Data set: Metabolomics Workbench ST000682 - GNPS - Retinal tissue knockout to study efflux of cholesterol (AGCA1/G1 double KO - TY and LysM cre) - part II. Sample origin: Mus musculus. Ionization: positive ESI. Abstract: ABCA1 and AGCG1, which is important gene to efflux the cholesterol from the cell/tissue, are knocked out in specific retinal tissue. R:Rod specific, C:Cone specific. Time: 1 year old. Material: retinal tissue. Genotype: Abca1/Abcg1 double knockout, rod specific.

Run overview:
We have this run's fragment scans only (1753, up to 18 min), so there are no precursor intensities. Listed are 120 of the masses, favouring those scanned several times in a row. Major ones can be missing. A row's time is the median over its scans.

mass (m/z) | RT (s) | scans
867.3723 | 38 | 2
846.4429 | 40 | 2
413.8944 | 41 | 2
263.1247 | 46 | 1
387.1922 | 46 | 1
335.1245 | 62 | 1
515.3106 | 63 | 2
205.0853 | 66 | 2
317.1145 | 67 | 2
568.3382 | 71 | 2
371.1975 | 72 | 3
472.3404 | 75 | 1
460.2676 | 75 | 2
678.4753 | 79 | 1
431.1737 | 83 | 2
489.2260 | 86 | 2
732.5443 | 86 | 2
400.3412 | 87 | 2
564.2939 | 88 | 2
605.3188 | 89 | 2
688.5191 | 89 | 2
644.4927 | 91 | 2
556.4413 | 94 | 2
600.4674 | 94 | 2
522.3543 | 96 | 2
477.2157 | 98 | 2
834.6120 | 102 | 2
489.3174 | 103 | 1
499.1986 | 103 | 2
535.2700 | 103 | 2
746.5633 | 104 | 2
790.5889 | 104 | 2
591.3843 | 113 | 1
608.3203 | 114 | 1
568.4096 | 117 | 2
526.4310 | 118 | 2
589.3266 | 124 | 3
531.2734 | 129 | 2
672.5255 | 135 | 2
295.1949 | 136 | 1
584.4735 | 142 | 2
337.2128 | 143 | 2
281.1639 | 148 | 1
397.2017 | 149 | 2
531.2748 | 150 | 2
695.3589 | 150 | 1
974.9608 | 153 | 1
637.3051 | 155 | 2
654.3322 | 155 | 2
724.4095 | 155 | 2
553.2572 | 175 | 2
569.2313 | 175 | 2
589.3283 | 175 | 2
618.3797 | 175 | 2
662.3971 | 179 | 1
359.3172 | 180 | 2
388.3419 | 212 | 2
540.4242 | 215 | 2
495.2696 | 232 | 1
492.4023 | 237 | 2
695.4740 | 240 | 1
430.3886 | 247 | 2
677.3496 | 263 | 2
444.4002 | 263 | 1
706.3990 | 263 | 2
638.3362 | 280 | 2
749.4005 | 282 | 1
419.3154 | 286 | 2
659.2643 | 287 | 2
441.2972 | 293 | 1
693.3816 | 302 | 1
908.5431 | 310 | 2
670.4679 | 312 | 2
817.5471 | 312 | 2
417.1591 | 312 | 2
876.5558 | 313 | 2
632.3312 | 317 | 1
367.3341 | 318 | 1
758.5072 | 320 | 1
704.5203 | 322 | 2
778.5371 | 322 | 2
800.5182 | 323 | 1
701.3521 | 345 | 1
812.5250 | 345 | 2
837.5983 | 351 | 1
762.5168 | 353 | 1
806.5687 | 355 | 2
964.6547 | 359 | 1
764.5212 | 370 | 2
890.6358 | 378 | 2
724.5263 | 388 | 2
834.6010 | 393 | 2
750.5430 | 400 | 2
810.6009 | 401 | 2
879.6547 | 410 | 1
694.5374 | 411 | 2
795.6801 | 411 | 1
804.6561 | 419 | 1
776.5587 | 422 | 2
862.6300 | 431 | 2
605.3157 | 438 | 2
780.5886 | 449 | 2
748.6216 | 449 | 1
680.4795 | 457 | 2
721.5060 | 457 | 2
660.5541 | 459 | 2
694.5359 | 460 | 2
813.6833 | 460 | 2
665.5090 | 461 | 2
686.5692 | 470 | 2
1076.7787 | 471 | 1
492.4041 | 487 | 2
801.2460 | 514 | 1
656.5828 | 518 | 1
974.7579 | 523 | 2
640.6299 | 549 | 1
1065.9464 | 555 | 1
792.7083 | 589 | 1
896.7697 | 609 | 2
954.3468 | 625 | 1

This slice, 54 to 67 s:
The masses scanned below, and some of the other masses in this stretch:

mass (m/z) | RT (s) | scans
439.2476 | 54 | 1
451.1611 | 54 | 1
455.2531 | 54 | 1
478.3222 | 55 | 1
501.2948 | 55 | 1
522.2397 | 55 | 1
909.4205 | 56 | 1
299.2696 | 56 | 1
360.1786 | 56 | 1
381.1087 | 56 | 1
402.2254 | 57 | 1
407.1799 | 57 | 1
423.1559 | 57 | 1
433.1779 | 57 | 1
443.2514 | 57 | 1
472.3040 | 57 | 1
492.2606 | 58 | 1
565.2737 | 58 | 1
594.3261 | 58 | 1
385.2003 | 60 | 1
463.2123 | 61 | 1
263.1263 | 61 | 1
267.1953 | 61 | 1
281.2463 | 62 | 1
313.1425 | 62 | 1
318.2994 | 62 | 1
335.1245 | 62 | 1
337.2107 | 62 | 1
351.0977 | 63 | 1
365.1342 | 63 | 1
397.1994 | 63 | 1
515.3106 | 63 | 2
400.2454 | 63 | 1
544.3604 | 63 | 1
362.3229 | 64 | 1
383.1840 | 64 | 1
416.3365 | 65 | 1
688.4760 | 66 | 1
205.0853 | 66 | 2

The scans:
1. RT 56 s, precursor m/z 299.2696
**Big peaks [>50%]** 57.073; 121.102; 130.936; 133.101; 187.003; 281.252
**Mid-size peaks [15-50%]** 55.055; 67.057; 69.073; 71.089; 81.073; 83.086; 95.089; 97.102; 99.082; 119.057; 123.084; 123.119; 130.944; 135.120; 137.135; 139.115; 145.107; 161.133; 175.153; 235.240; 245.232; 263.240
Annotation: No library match. No confident formula. Low-mass fragments fit 97.102 C7H13+, 83.086 C6H11+, 55.055 C4H7+.

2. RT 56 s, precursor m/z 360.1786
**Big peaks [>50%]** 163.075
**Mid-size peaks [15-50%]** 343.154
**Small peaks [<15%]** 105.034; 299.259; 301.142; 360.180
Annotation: Tentatively Di(propylene glycol) dibenzoate, CC(COCC(C)OC(=O)c1ccccc1)OC(=O)c1ccccc1 or a related isomer (C20H22O5, [M+NH4]+).
Possible structures for C20H22O5 [M+NH4]+ (probability):
- Di(propylene glycol) dibenzoate, CC(COCC(C)OC(=O)c1ccccc1)OC(=O)c1ccccc1, p=0.40
- 3-(3-benzoyloxypropoxy)propyl benzoate, O=C(OCCCOCCCOC(=O)c1ccccc1)c1ccccc1, p=0.08
- 2-(2-benzoyloxypropoxy)propyl benzoate, CC(COC(=O)c1ccccc1)OCC(C)OC(=O)c1ccccc1, p=0.04
- 2-(1-benzoyloxypropan-2-yloxy)propyl benzoate, CC(COC(=O)c1ccccc1)OC(C)COC(=O)c1ccccc1, p=0.03
- something else, p=0.45
Peak formulas, by exact mass:
- 105.034: C7H5O+
- 163.075: C10H11O2+
- 301.142: C18H21O4+
- 343.154: C20H23O5+
- 360.180: precursor

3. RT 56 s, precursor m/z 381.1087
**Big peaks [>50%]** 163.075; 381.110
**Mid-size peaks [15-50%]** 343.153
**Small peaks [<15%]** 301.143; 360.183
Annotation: Elutes with scan 2, and together they fit one molecule, C20H22O5, as [M+NH4]+ there and [M+K]+ here. So this ion is probably C20H22KO5+.
Peak formulas, by exact mass:
- 163.075: C10H11O2+
- 381.110: precursor

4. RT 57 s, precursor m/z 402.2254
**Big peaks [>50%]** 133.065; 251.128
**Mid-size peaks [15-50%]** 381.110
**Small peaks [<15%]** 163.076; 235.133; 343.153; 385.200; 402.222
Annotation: Best ion formula, uncertain: C23H32NO5+.
Peak formulas, by exact mass:
- 133.065: C9H9O+
- 163.076: C10H11O2+
- 235.133: C14H19O3+
- 251.128: C14H19O4+
- 343.153: C20H23O5+
- 385.200: C23H29O5+

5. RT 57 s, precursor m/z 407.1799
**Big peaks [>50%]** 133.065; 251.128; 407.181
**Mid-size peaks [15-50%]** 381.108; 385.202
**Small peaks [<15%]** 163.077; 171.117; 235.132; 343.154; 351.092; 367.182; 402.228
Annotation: Best ion formula, uncertain: C23H28NaO5+. This ion alone may not settle the call.
Peak formulas, by exact mass:
- 133.065: C9H9O+
- 235.132: C14H19O3+
- 251.128: C14H19O4+
- 343.154: C20H23O5+
- 407.181: precursor

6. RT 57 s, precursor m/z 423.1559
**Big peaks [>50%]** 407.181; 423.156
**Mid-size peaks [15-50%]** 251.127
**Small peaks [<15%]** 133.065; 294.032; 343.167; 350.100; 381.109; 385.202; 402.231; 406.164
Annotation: Best ion formula, uncertain: C23H28KO5+. This ion alone may not settle the call.

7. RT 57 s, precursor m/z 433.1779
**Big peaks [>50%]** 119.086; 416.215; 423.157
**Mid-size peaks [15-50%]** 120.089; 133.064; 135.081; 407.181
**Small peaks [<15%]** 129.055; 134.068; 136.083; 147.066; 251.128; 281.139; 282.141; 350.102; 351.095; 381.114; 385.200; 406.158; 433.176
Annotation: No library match. No confident formula. Low-mass fragments fit 135.081 C9H11O+, 119.086 C9H11+.

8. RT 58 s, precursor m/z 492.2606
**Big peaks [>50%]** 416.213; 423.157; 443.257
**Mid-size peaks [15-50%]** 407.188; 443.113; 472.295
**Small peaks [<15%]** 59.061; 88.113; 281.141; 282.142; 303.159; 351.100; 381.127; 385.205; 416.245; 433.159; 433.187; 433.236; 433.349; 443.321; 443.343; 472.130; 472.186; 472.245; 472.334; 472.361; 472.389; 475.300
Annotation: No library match. No confident formula. Low-mass fragments fit 88.113 C5H14N+, 59.061 C2H7N2+.

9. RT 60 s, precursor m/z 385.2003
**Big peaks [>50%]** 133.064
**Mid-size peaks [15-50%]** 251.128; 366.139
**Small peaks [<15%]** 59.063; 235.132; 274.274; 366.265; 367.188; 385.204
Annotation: Ion C23H29O5+, likely [M+H]+ of C23H28O5; structure open.
Peak formulas, by exact mass:
- 133.064: C9H9O+
- 235.132: C14H19O3+
- 251.128: C14H19O4+
- 385.204: precursor

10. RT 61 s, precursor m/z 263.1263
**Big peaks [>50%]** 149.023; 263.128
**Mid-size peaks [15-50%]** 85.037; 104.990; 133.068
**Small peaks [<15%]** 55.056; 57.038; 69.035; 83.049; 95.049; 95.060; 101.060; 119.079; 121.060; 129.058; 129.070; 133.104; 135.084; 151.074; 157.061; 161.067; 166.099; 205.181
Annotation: Best ion formula, uncertain: C15H19O4+. A better scan would help confirm this.
Peak formulas, by exact mass:
- 83.049: C5H7O+
- 95.049: C6H7O+
- 101.060: C5H9O2+
- 129.070: C10H9+
- 149.023: C8H5O3+
- 263.128: precursor

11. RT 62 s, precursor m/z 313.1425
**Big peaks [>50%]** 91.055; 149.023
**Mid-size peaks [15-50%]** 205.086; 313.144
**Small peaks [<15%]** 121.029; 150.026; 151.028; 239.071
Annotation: Likely Benzyl butyl phthalate, CCCCOC(=O)c1ccccc1C(=O)OCc1ccccc1 or a close isomer (C19H20O4, [M+H]+). Class: Benzene and substituted derivatives.
Possible structures for C19H20O4 [M+H]+ (probability):
- Benzyl butyl phthalate, CCCCOC(=O)c1ccccc1C(=O)OCc1ccccc1, p=0.45
- something else, p=0.55
Peak formulas, by exact mass:
- 91.055: C7H7+
- 149.023: C8H5O3+
- 205.086: C12H13O3+
- 313.144: precursor

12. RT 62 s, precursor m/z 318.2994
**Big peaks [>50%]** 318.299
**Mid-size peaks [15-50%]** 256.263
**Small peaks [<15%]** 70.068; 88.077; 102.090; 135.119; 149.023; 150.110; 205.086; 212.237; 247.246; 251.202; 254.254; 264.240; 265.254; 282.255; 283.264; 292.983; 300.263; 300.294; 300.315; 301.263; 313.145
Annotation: Ion C18H40NO3+, likely [M+H]+ of C18H39NO3; structure open.
Peak formulas, by exact mass:
- 256.263: C16H34NO+
- 265.254: C18H33O+
- 283.264: C18H35O2+
- 318.299: precursor

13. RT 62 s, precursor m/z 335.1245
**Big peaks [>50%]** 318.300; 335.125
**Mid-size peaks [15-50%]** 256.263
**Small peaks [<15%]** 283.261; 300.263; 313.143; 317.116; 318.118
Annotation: Composition C19H20NaO4+; not identified further. This ion alone may not settle the call.

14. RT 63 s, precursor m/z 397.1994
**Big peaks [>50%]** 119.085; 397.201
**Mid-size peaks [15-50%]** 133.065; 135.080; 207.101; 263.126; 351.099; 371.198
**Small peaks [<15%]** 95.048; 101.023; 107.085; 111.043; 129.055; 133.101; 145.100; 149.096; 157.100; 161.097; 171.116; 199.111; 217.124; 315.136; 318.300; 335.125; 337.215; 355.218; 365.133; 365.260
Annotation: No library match. No confident formula. Low-mass fragments fit 133.101 C10H13+, 119.085 C9H11+, 107.085 C8H11+, 101.023 C4H5O3+.

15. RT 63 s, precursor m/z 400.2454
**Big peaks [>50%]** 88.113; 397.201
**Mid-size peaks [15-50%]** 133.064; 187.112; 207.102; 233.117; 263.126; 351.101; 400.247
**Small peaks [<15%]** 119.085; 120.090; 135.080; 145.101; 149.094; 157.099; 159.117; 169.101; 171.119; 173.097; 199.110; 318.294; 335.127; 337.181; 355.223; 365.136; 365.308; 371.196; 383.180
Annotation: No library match. No confident formula. Low-mass fragments fit 159.117 C12H15+, 119.085 C9H11+, 88.113 C5H14N+.

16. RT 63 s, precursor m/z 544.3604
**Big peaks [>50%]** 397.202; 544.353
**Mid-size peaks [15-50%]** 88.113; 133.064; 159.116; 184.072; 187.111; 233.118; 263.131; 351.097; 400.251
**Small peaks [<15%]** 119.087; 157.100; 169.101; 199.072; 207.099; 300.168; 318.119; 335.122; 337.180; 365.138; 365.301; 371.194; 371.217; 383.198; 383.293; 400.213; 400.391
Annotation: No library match. No confident formula. Low-mass fragments fit 169.101 C13H13+, 159.116 C12H15+.

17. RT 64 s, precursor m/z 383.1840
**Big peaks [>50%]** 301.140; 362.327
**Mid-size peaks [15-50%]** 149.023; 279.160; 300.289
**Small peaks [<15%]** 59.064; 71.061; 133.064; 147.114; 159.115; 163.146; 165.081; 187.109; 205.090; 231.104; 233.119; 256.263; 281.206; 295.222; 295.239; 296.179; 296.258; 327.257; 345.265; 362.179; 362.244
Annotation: Best ion formula, uncertain: C23H27O5+. A better scan would help confirm this. Much of the strong signal is not assigned to this ion.

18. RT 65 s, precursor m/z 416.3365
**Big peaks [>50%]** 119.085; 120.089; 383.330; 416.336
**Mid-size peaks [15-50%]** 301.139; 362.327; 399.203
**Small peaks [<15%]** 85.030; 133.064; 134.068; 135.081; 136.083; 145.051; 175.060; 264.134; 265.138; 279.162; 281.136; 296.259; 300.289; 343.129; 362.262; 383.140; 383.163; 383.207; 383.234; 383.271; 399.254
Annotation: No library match. No confident formula. Low-mass fragments fit 135.081 C9H11O+, 119.085 C9H11+.

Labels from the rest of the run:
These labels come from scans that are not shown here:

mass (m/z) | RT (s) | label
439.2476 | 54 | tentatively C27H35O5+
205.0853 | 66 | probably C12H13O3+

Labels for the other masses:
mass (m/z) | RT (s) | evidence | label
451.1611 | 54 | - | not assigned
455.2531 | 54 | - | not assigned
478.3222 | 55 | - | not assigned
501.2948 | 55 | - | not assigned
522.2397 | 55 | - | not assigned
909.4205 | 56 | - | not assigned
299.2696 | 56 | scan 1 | not assigned
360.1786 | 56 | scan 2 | tentatively Di(propylene glycol) dibenzoate or an isomer, C20H22O5 [M+NH4]+, usually a lab contaminant
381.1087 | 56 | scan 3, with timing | probably [M+K]+ of the molecule that gives 360.1786 (tentatively Di(propylene glycol) dibenzoate or an isomer), usually a lab contaminant
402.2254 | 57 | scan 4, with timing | probably [M+NH4]+ of the molecule that gives 385.2003 (C23H28O5)
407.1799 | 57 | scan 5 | tentatively C23H28NaO5+
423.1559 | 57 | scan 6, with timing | probably [M+K]+ of the molecule that gives 385.2003 (C23H28O5)
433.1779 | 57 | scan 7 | not assigned
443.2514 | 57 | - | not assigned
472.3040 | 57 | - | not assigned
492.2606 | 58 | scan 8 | not assigned
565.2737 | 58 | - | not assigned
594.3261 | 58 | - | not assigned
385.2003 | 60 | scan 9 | probably C23H28O5 [M+H]+
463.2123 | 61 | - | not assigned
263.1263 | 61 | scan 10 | tentatively C15H19O4+
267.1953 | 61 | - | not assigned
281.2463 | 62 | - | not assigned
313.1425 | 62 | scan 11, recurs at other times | likely Benzyl butyl phthalate or an isomer, C19H20O4 [M+H]+, usually a lab contaminant (perhaps background, or a peak's tail)
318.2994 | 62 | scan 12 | probably C18H39NO3 [M+H]+
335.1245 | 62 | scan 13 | probably C19H20NaO4+
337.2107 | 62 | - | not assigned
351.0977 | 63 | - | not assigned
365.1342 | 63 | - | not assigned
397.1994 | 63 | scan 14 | not assigned
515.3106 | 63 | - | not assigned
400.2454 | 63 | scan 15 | not assigned
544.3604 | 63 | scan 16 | not assigned
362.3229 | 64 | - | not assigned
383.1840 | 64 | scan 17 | tentatively C23H27O5+ (the spectrum may be mixed)
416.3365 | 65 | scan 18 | not assigned
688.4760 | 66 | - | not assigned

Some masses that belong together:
- At 56 s, 2 masses probably come from one molecule, tentatively Di(propylene glycol) dibenzoate or an isomer (C20H22O5), usually a lab contaminant: 360.1786 [M+NH4]+ and 381.1087 [M+K]+.
- At 60 s, 3 masses probably come from one molecule, C23H28O5: 385.2003 [M+H]+, 402.2254 [M+NH4]+ and 423.1559 [M+K]+.